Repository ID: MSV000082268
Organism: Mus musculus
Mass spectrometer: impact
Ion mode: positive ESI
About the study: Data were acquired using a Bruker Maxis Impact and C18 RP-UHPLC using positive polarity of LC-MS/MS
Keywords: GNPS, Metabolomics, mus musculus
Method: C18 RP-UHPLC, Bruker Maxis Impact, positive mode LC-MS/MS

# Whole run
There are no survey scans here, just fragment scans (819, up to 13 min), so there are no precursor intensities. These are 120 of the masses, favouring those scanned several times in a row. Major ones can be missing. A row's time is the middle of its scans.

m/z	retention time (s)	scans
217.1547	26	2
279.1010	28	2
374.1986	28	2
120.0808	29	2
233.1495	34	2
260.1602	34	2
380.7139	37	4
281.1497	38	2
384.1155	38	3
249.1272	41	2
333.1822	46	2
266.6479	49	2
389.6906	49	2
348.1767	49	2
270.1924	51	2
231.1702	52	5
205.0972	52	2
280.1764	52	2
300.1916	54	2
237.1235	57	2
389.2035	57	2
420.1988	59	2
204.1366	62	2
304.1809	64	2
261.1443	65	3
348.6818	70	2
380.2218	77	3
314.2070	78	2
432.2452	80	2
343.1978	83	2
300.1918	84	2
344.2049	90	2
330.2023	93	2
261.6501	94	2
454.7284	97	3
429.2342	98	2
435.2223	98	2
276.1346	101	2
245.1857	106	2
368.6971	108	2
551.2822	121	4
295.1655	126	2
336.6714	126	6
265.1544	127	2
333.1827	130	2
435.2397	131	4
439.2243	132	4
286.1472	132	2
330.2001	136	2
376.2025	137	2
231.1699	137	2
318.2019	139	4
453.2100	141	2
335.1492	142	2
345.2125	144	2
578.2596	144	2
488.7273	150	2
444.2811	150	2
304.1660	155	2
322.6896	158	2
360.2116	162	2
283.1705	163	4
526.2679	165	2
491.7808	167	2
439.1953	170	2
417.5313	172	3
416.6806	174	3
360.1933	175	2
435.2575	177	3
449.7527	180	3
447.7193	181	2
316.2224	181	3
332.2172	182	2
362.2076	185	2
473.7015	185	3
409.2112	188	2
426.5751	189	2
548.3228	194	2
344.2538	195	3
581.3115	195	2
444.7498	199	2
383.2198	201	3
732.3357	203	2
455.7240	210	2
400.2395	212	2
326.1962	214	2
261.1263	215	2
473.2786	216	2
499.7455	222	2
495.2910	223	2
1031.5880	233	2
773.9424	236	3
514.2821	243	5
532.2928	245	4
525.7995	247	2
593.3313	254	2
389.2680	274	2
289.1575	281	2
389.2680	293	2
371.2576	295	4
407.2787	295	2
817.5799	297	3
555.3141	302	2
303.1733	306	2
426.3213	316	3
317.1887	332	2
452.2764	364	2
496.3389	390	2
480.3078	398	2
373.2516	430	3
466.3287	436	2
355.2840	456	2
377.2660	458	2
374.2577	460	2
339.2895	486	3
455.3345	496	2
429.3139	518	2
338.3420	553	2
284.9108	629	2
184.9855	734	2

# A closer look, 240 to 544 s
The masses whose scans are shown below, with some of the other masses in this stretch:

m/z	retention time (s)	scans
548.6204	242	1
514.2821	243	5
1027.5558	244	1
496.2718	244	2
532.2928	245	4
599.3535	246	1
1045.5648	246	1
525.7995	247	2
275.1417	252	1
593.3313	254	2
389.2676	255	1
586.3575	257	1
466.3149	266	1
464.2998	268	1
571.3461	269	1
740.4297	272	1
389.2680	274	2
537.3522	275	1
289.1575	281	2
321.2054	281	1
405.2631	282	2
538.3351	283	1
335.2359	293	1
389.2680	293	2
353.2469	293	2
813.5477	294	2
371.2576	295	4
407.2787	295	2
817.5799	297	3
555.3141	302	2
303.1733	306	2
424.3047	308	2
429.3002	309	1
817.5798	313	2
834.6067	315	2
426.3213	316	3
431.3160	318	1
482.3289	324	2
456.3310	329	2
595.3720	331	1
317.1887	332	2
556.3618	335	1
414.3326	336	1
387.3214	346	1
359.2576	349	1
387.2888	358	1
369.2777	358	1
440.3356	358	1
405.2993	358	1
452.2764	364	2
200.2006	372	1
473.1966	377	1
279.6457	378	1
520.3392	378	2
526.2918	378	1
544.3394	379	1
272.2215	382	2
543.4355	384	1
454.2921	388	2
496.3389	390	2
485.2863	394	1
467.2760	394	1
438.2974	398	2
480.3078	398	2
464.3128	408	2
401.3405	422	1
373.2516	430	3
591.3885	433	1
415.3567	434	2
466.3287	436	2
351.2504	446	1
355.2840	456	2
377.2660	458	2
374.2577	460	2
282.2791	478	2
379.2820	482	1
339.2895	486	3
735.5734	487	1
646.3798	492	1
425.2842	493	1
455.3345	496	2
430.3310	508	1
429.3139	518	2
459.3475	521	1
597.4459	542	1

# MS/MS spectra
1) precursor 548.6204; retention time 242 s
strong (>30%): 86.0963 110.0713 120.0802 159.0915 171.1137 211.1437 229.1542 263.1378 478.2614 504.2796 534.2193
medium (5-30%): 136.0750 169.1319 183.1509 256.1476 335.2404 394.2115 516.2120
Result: By mass alone: 159.0915 C10H11N2+, 86.0963 C5H12N+. Possible markers: 159.0915 (tryptophan immonium), 86.0963 (leucine or isoleucine immonium). Formula: undetermined. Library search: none.

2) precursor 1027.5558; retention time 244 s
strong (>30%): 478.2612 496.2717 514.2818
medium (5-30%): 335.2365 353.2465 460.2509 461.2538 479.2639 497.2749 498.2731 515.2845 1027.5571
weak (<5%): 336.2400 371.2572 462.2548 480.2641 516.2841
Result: Composition C52H87N2O14S2+; not identified further. Likely class: Steroids and steroid derivatives.
Peaks:
  1027.5571: C52H87N2O14S2+ (precursor)
  498.2731: C22H44NO9S+

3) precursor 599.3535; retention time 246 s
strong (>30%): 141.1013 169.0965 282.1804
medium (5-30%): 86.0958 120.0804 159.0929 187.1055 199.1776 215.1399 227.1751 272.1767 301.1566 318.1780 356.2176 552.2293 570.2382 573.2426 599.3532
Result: Likely formula C31H46N6O6 ([M+H]+, ion C31H47N6O6+). Likely class: Polypeptides.
Peaks:
  599.3532: C31H47N6O6+ (precursor)
  356.2176: C17H30N3O5+
  282.1804: C14H24N3O3+
  272.1767: C18H24O2+•
  227.1751: C12H23N2O2+
  169.0965: C8H13N2O2+
  141.1013: C7H13N2O+
  86.0958: C5H12N+

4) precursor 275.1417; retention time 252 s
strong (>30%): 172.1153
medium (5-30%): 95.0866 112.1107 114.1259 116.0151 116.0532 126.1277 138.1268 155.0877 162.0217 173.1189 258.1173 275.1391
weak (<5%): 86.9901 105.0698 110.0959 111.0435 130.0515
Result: Formula candidates: C12H23N2O3S+ 0.90. If right, neutral C12H22N2O3S, [M+H]+. If C12H23N2O3S+: assigned product ions: 172.1153 C9H18NS+, 162.0217 C5H8NO3S+, 155.0877 C9H15S+, 138.1268 C9H16N+, 126.1277 C8H16N+, 116.0532 C5H10NS+, 110.0959 C7H12N+, 86.9901 C3H3OS+. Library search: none.

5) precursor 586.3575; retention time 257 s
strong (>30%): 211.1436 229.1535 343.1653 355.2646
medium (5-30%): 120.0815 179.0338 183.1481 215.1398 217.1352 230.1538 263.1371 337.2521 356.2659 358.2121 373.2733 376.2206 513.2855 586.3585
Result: Likely formula C31H47N5O6 ([M+H]+, ion C31H48N5O6+). Likely class: Polypeptides.
Peaks:
  586.3585: C31H48N5O6+ (precursor)
  376.2206: C20H30N3O4+
  373.2733: C24H37O3+
  358.2121: C20H28N3O3+
  343.1653: C19H23N2O4+
  337.2521: C24H33O+
  229.1535: C11H21N2O3+
  211.1436: C11H19N2O2+
  183.1481: C10H19N2O+

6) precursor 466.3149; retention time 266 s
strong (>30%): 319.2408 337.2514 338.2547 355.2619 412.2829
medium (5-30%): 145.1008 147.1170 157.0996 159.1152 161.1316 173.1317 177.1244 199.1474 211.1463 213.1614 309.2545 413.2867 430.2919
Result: Level 2: glycohyocholic acid | C26H43NO6 | [M+H]+ | CC12CCC(O)CC1C(O)C(O)C1C3CCC(C(C)CCC(=O)NCC(=O)O)C3(C)CCC12. Class: Lipids and lipid-like molecules / Steroids and steroid derivatives.
Peaks:
  412.2829: C26H38NO3+ (3 H2O lost)
  355.2619: C24H35O2+
  337.2514: C24H33O+
  319.2408: C24H31+
  199.1474: C15H19+
  173.1317: C13H17+
  161.1316: C12H17+
  145.1008: C11H13+

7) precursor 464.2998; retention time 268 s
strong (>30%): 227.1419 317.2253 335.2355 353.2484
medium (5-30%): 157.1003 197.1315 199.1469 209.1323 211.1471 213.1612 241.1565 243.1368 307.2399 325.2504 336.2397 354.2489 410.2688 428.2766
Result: Likely formula C26H41NO6 ([M+H]+, ion C26H42NO6+). Likely class: Steroids and steroid derivatives.
Chance of each structure for C26H41NO6 [M+H]+:
  7-oxo-glycodeoxycholate, CC(CCC(=O)NCC(=O)O)C1CCC2C3C(=O)CC4CC(O)CCC4(C)C3CC(O)C12C 0.49
  none of these 0.51
Peaks:
  428.2766: C26H38NO4+ (2 H2O lost)
  410.2688: C26H36NO3+ (3 H2O lost)
  335.2355: C24H31O+
  325.2504: C23H33O+
  317.2253: C24H29+
  307.2399: C23H31+
  243.1368: C16H19O2+
  227.1419: C16H19O+
  211.1471: C16H19+
  209.1323: C16H17+
  199.1469: C15H19+
  197.1315: C15H17+
  157.1003: C12H13+

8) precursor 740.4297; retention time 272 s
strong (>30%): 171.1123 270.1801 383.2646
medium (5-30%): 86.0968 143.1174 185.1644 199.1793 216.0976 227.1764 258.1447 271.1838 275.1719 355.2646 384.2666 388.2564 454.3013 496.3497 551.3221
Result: By mass alone: 171.1123 C8H15N2O2+, 143.1174 C7H15N2O+, 86.0968 C5H12N+. Formula: undetermined. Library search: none.

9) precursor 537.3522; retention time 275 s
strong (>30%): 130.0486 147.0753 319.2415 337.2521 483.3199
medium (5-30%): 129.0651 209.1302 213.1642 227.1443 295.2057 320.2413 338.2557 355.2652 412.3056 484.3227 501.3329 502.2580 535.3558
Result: Composition C29H49N2O7+; not identified further.

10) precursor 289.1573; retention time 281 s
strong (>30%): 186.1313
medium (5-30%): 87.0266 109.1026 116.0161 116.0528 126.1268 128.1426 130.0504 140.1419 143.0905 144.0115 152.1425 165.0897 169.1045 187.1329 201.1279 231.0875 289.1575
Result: Likely formula C13H24N2O3S ([M+H]+, ion C13H25N2O3S+). Likely class: Carboxylic acids and derivatives.
Chance of each structure for C13H24N2O3S [M+H]+:
  2-[(2-heptyl-1,3-thiazolidine-4-carbonyl)amino]acetic acid, CCCCCCCC1NC(C(=O)NCC(=O)O)CS1 0.44
  CCCCCC=CCNC(CS)C(=O)NCC(=O)O (in silico) 0.08
  none of these 0.48
Peaks:
  289.1575: C13H25N2O3S+ (precursor)
  186.1313: C10H20NS+
  169.1045: C10H17S+
  165.0897: C10H13O2+
  152.1425: C10H18N+
  144.0115: C5H6NO2S+
  130.0504: C5H8NO3+
  128.1426: C8H18N+
  126.1268: C8H16N+
  116.0528: C5H10NS+
  116.0161: C4H6NOS+
  87.0266: C4H7S+

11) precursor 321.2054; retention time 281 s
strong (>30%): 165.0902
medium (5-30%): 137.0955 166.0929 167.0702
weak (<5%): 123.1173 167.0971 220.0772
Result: Tentative: 5'-Carboxy-alpha-chromanol (C19H28O4, [M+H]+), Cc1c(C)c2c(c(C)c1O)CCC(C)(CCCC(C)C(=O)O)O2, or a close isomer. Belongs to Benzopyrans.
Peaks:
  165.0902: C10H13O2+
  137.0955: C9H13O+
  123.1173: C9H15+

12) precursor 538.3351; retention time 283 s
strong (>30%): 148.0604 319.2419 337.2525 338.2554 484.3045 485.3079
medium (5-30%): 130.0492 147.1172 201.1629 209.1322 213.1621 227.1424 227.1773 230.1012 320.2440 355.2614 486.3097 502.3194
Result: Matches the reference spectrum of Glu-CA. Formula C29H47NO8, ion [M+H]+, structure CC(CCC(=O)NC(CCC(=O)O)C(=O)O)C1CCC2C3C(O)CC4CC(O)CCC4(C)C3CC(O)C12C.
Peaks:
  484.3045: C29H42NO5+ (3 H2O lost)
  355.2614: C24H35O2+
  230.1012: C10H16NO5+ from *C(C)CCC(=O)NC(CCC(=O)O)C(=O)O
  227.1424: C16H19O+
  209.1322: C16H17+
  201.1629: C15H21+
  148.0604: C5H10NO4+ from *NC(CCC(=O)O)C(=O)O
  130.0492: C5H8NO3+

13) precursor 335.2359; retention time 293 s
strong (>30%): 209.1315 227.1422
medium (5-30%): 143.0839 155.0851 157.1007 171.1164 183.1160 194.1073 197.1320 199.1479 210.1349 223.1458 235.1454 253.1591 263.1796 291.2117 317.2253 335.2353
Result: Composition C24H31O+; not identified further. May be an in-source fragment.
Peaks:
  335.2353: C24H31O+ (precursor)
  317.2253: C24H29+ (H2O lost)
  263.1796: C20H23+ (C4H8O lost)
  253.1591: C18H21O+ (C6H10 lost)
  227.1422: C16H19O+
  209.1315: C16H17+
  199.1479: C15H19+
  197.1320: C15H17+
  183.1160: C14H15+
  171.1164: C13H15+
  157.1007: C12H13+
  155.0851: C12H11+

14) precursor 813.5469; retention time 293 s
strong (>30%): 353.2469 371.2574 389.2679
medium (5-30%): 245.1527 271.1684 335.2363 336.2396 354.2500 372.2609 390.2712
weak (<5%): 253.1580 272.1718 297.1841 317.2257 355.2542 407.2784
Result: Composition C48H77O10+; not identified further. Likely class: Steroids and steroid derivatives.
Peaks:
  389.2679: C24H37O4+
  371.2574: C24H35O3+
  353.2469: C24H33O2+
  335.2363: C24H31O+
  317.2257: C24H29+
  271.1684: C18H23O2+
  245.1527: C16H21O2+

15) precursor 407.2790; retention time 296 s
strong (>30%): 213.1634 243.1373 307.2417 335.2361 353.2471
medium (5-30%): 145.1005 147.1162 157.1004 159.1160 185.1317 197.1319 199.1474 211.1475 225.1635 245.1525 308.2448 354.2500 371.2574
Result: [M+H]+ of 3-alpha-7-beta-12-keto (C24H38O5); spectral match. CC(CCC(=O)O)C1CCC2C3C(O)CC4CC(O)CCC4(C)C3CC(=O)C12C. Class: Lipids and lipid-like molecules > Steroids and steroid derivatives.
Peaks:
  371.2574: C24H35O3+ (2 H2O lost)
  353.2471: C24H33O2+ (3 H2O lost)
  335.2361: C24H31O+
  307.2417: C23H31+
  245.1525: C16H21O2+
  213.1634: C16H21+
  211.1475: C16H19+
  199.1474: C15H19+
  197.1319: C15H17+
  185.1317: C14H17+
  159.1160: C12H15+
  157.1004: C12H13+
  145.1005: C11H13+

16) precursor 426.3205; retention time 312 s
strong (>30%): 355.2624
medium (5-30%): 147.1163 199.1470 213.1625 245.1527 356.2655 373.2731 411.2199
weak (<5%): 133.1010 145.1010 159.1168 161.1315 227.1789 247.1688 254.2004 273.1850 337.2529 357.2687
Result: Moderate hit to cholic acid, CC(CCC(=O)O)C1CCC2C3C(O)CC4CC(O)CCC4(C)C3CC(O)C12C; C24H40O5 as [M+NH4]+. The formula is firmer than the structure. Belongs to Lipids and lipid-like molecules / Steroids and steroid derivatives.
Peaks:
  373.2731: C24H37O3+ (2 H2O + NH3 lost)
  355.2624: C24H35O2+
  337.2529: C24H33O+
  227.1789: C17H23+
  213.1625: C16H21+
  199.1470: C15H19+
  161.1315: C12H17+
  159.1168: C12H15+
  145.1010: C11H13+
  133.1010: C10H13+

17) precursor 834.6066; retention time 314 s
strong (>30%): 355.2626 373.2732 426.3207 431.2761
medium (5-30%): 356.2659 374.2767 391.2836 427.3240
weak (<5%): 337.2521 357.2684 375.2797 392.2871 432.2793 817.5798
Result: Comes out with scan 16, and the two masses fit one molecule, C24H40O5, as [M+NH4]+ there and [2M+NH4]+ here. The ion is then C48H84NO10+.
Peaks:
  431.2761: C26H39O5+
  426.3207: C24H44NO5+
  391.2836: C24H39O4+
  373.2732: C24H37O3+
  355.2626: C24H35O2+

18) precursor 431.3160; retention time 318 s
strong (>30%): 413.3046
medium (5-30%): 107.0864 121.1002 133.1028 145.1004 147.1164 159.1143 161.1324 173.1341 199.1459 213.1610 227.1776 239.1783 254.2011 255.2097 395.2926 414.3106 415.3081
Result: Composition C27H43O4+; not identified further. Likely class: Steroids and steroid derivatives.
Peaks:
  413.3046: C27H41O3+ (H2O lost)
  395.2926: C27H39O2+ (2 H2O lost)
  255.2097: C19H27+
  254.2011: C19H26+•
  239.1783: C18H23+
  161.1324: C12H17+
  145.1004: C11H13+
  121.1002: C9H13+

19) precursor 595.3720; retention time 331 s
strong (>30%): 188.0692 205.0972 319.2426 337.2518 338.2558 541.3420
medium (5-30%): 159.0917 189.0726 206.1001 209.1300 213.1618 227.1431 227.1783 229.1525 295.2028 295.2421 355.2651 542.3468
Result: Putatively Trp-CA (C35H50N2O6, [M+H]+): C1(C(C)CCC(=O)NC(Cc2c[nH]c3ccccc23)C(=O)O)CCC2C3C(O)CC4CC(O)CCC4(C)C3CC(O)C12C.
Peaks:
  541.3420: C35H45N2O3+ (3 H2O lost)
  337.2518: C24H33O+
  319.2426: C24H31+
  295.2421: C22H31+
  227.1783: C17H23+
  227.1431: C16H19O+
  205.0972: C11H13N2O2+ from *NC(Cc1c[nH]c2ccccc12)C(=O)O
  188.0692: C11H10NO2+ from *C(Cc1c[nH]c2ccccc12)C(=O)O
  159.0917: C10H11N2+ tryptophan immonium

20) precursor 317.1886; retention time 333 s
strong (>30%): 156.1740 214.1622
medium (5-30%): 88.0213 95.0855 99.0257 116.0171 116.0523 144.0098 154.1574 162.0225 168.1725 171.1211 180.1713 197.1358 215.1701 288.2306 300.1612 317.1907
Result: Likely formula C15H28N2O3S ([M+H]+, ion C15H29N2O3S+). Likely class: Carboxylic acids and derivatives.
Chance of each structure for C15H28N2O3S [M+H]+:
  CCCCCCCCCC1NC(C(=O)NCC(=O)O)CS1 (in silico) 0.18
  CCCCCCCCC=CNC(CS)C(=O)NCC(=O)O (in silico) 0.03
  none of these 0.79
Peaks:
  317.1907: C15H29N2O3S+ (precursor)
  300.1612: C15H26NO3S+ (NH3 lost)
  214.1622: C12H24NS+
  197.1358: C12H21S+
  162.0225: C5H8NO3S+
  156.1740: C10H22N+
  116.0523: C5H10NS+
  116.0171: C4H6NOS+
  99.0257: C5H7S+
  95.0855: C7H11+
  88.0213: C3H6NS+

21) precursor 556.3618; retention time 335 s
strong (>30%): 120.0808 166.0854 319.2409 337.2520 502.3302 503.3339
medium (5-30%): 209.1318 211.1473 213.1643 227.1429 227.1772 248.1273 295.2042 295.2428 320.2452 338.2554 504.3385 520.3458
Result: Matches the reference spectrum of Phe-CA. Formula C33H49NO6, ion [M+H]+, structure CC(CCC(=O)NC(Cc1ccccc1)C(=O)O)C1CCC2C3C(O)CC4CC(O)CCC4(C)C3CC(O)C12C.
Peaks:
  502.3302: C33H44NO3+ (3 H2O lost)
  337.2520: C24H33O+
  319.2409: C24H31+
  295.2042: C21H27O+
  248.1273: C14H18NO3+ from *C(C)CCC(=O)NC(Cc1ccccc1)C(=O)O
  227.1429: C16H19O+
  213.1643: C16H21+
  211.1473: C16H19+
  209.1318: C16H17+
  166.0854: C9H12NO2+ from *NC(Cc1ccccc1)C(=O)O

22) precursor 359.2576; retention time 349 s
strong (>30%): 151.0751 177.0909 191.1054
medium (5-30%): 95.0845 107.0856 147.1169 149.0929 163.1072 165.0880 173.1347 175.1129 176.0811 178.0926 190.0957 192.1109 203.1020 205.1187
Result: Ion formula probably C23H35O3+. Another ion of the same compound would help confirm this.
Peaks:
  191.1054: C12H15O2+
  177.0909: C11H13O2+
  151.0751: C9H11O2+
  107.0856: C8H11+
  95.0845: C7H11+

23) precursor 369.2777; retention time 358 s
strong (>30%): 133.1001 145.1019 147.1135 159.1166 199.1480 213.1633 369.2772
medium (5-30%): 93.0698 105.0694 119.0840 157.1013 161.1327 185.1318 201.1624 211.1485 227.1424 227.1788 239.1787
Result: Likely formula C25H40O4 ([M+H-2H2O]+, ion C25H37O2+). Likely class: Steroids and steroid derivatives.
Peaks:
  369.2772: C25H37O2+ (precursor)
  239.1787: C18H23+
  227.1788: C17H23+
  227.1424: C16H19O+
  213.1633: C16H21+
  211.1485: C16H19+
  201.1624: C15H21+
  199.1480: C15H19+
  185.1318: C14H17+
  161.1327: C12H17+
  159.1166: C12H15+
  157.1013: C12H13+
  133.1001: C10H13+
  105.0694: C8H9+
  93.0698: C7H9+

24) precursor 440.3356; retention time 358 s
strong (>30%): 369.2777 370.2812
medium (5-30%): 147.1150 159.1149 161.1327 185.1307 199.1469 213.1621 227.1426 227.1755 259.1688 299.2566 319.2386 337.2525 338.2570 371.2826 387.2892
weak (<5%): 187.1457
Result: [M+NH4]+ of C25H42O5; probably Cholic Acid, Methyl Ester, COC(=O)CCC(C)C1CCC2C3C(O)CC4CC(O)CCC4(C)C3CC(O)C12C or a near isomer. Likely class: Steroids and steroid derivatives.
Chance of each structure for C25H42O5 [M+NH4]+:
  Cholic Acid, Methyl Ester, COC(=O)CCC(C)C1CCC2C3C(O)CC4CC(O)CCC4(C)C3CC(O)C12C 0.27
  CC(CC(C)C1CCC2C3C(O)CC4CC(O)CCC4(C)C3CC(O)C12C)C(=O)O 0.06
  COC(=O)CCC(C)C1CC(O)C2C3C(O)CC4CC(O)CCC4(C)C3CCC12C 0.03
  none of these 0.64
Peaks:
  387.2892: C25H39O3+ (2 H2O + NH3 lost)
  369.2777: C25H37O2+
  337.2525: C24H33O+
  299.2566: C18H35O3+
  227.1426: C16H19O+
  199.1469: C15H19+
  161.1327: C12H17+

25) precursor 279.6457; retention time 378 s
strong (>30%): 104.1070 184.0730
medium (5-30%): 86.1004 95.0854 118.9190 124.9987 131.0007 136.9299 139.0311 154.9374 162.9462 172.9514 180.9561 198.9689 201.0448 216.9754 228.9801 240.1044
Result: Formula: undetermined. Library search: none.

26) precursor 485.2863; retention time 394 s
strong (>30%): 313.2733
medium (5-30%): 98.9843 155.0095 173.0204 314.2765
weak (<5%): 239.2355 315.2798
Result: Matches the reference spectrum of LPG 16:0: C22H45O9P, ion [M+H]+. (lysophosphatidylglycerol).
Peaks:
  313.2733: C19H37O3+
  239.2355: C16H31O+
  173.0204: C3H10O6P+
  155.0095: C3H8O5P+

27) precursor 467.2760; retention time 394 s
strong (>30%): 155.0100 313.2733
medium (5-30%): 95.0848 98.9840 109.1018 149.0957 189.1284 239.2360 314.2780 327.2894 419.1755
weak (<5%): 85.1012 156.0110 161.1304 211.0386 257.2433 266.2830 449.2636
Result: Appears at about the same time as scan 26, and together they fit one molecule, C22H45O9P, as [M+H]+ there and [M+H-H2O]+ here. That would make the ion C22H44O8P+.
Peaks:
  327.2894: C20H39O3+
  313.2733: C19H37O3+
  239.2360: C16H31O+
  155.0100: C3H8O5P+
  149.0957: C10H13O+
  109.1018: C8H13+
  98.9840: H4O4P+
  95.0848: C7H11+
  85.1012: C6H13+

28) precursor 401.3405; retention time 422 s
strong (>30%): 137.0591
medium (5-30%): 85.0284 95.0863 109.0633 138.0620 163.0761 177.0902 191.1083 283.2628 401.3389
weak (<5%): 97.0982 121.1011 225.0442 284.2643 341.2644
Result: Composition C27H45O2+; not identified further. Likely class: Prenol lipids.
Peaks:
  401.3389: C27H45O2+ (precursor)
  283.2628: C18H35O2+
  177.0902: C11H13O2+
  137.0591: C8H9O2+
  121.1011: C9H13+
  95.0863: C7H11+
  85.0284: C4H5O2+

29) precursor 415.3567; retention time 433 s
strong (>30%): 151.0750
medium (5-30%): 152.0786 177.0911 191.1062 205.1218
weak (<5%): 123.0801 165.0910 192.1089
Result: Ion formula probably C28H47O2+. Likely class: Prenol lipids.
Peaks:
  205.1218: C13H17O2+
  191.1062: C12H15O2+
  177.0911: C11H13O2+
  151.0750: C9H11O2+

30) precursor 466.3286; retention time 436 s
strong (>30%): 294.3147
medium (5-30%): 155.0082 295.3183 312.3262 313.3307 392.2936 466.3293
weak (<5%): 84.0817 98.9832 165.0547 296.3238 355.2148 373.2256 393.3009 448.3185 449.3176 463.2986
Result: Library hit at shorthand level: LPE O-18:1 | C23H48NO6P | [M+H]+. Class: ether lysophosphatidylethanolamine.
Peaks:
  466.3293: C23H49NO6P+ (precursor)
  448.3185: C23H47NO5P+ (H2O lost)
  312.3262: C20H42NO+
  294.3147: C20H40N+

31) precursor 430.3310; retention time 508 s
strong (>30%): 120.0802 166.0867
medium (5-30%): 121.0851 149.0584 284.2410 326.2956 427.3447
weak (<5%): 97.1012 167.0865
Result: Likely formula C27H43NO3 ([M+H]+, ion C27H44NO3+). Likely class: Carboxylic acids and derivatives.
Peaks:
  166.0867: C9H12NO2+
  149.0584: C9H9O2+
  97.1012: C7H13+

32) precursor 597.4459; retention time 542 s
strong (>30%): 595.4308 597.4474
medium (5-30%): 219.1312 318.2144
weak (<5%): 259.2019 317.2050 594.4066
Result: Formula candidates: C33H61N2O7+ 0.29. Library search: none.

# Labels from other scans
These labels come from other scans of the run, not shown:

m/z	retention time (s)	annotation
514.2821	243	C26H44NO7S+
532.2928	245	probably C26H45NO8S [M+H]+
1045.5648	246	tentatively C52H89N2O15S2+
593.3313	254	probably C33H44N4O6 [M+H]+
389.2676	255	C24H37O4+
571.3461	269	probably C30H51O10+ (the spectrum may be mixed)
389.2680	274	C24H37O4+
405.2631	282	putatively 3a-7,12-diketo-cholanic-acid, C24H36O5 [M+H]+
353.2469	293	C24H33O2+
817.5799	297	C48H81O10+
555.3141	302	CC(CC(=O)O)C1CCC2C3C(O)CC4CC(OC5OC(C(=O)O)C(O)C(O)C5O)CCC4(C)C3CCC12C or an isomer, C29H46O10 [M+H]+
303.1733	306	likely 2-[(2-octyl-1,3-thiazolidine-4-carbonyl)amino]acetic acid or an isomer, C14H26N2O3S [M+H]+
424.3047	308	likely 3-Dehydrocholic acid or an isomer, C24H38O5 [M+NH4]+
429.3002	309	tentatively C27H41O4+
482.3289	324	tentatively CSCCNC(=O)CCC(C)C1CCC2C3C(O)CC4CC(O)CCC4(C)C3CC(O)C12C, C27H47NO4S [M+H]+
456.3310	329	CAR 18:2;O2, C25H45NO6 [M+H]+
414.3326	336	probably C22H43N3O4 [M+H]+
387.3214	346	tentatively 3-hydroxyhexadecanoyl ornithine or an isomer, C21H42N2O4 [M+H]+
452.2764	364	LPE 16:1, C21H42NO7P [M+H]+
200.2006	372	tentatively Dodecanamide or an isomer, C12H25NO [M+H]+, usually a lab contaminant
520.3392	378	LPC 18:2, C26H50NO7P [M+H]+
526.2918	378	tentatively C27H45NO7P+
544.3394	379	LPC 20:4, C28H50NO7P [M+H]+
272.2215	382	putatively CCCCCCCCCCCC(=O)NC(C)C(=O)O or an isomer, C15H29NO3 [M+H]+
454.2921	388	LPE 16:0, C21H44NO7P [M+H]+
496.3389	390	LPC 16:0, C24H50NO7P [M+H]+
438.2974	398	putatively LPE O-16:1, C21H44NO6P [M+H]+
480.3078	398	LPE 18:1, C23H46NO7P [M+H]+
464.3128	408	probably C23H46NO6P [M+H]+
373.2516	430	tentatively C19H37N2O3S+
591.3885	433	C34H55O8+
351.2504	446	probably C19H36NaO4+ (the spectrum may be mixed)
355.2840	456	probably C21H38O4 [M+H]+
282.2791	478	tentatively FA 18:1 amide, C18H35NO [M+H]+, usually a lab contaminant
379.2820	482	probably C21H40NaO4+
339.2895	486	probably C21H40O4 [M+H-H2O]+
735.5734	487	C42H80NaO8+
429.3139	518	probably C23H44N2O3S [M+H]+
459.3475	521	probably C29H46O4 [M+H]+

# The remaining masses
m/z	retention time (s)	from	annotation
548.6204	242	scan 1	no label
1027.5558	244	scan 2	C52H87N2O14S2+
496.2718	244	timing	probably [M+H-2H2O]+ of the molecule that gives 532.2928 (C26H45NO8S)
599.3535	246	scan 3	probably C31H46N6O6 [M+H]+
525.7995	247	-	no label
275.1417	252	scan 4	no label
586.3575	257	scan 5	probably C31H47N5O6 [M+H]+
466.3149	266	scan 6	putatively glycohyocholic acid, C26H43NO6 [M+H]+
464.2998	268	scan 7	probably C26H41NO6 [M+H]+
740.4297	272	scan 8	no label
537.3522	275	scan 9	probably C29H49N2O7+
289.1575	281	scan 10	probably C13H24N2O3S [M+H]+
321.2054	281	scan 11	tentatively 5'-Carboxy-alpha-chromanol or an isomer, C19H28O4 [M+H]+
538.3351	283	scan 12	putatively Glu-CA, C29H47NO8 [M+H]+
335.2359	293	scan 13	C24H31O+
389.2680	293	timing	probably [M+H-H2O]+ of the molecule that gives 407.2787 (putatively 3-alpha-7-beta-12-keto)
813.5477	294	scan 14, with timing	probably [2M+H]+ of the molecule that gives 407.2787 (putatively 3-alpha-7-beta-12-keto)
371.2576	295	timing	probably [M+H-2H2O]+ of the molecule that gives 407.2787 (putatively 3-alpha-7-beta-12-keto)
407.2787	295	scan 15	putatively 3-alpha-7-beta-12-keto, C24H38O5 [M+H]+
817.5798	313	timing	probably [2M+H]+ of the molecule that gives 426.3213 (tentatively cholic acid or an isomer)
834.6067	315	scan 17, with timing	probably [2M+NH4]+ of the molecule that gives 426.3213 (tentatively cholic acid or an isomer)
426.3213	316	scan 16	tentatively cholic acid or an isomer, C24H40O5 [M+NH4]+
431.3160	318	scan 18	C27H43O4+
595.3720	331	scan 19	putatively Trp-CA, C35H50N2O6 [M+H]+
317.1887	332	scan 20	probably C15H28N2O3S [M+H]+
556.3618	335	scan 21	putatively Phe-CA, C33H49NO6 [M+H]+
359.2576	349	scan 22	tentatively C23H35O3+
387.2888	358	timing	probably [M+H-2H2O]+ of the molecule that gives 440.3356 (likely Cholic Acid, Methyl Ester or an isomer)
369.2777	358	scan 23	probably C25H40O4 [M+H-2H2O]+
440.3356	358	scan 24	likely Cholic Acid, Methyl Ester or an isomer, C25H42O5 [M+NH4]+
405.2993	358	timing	probably [M+H-H2O]+ of the molecule that gives 440.3356 (likely Cholic Acid, Methyl Ester or an isomer)
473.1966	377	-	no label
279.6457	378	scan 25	no label
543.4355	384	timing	probably [2M+H]+ of the molecule that gives 272.2215 (putatively CCCCCCCCCCCC(=O)NC(C)C(=O)O or an isomer)
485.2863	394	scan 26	putatively LPG 16:0, C22H45O9P [M+H]+
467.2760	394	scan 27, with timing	probably [M+H-H2O]+ of the molecule that gives 485.2863 (putatively LPG 16:0)
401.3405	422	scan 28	C27H45O2+
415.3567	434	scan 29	tentatively C28H47O2+
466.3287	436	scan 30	putatively LPE O-18:1, C23H48NO6P [M+H]+
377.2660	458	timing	probably [M+Na]+ of the molecule that gives 355.2840 (C21H38O4)
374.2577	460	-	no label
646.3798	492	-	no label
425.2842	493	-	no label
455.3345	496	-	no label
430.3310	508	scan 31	probably C27H43NO3 [M+H]+
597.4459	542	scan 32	no label

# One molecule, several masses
- At 245 s, 2 masses probably come from one molecule, C26H45NO8S: 532.2928 [M+H]+ and 496.2718 [M+H-2H2O]+.
- At 295 s, 4 masses probably come from one molecule, putatively 3-alpha-7-beta-12-keto (C24H38O5): 407.2787 [M+H]+, 389.2680 [M+H-H2O]+, 371.2576 [M+H-2H2O]+ and 813.5477 [2M+H]+.
- At 316 s, 3 masses probably come from one molecule, tentatively cholic acid or an isomer (C24H40O5): 426.3213 [M+NH4]+, 817.5798 [2M+H]+ and 834.6067 [2M+NH4]+.
- At 358 s, 3 masses probably come from one molecule, likely Cholic Acid, Methyl Ester or an isomer (C25H42O5): 440.3356 [M+NH4]+, 405.2993 [M+H-H2O]+ and 387.2888 [M+H-2H2O]+.
- At 382 s, 2 masses probably come from one molecule, putatively CCCCCCCCCCCC(=O)NC(C)C(=O)O or an isomer (C15H29NO3): 272.2215 [M+H]+ and 543.4355 [2M+H]+.
- At 394 s, 2 masses probably come from one molecule, putatively LPG 16:0 (C22H45O9P): 485.2863 [M+H]+ and 467.2760 [M+H-H2O]+.
- At 456 s, 2 masses probably come from one molecule, C21H38O4: 355.2840 [M+H]+ and 377.2660 [M+Na]+.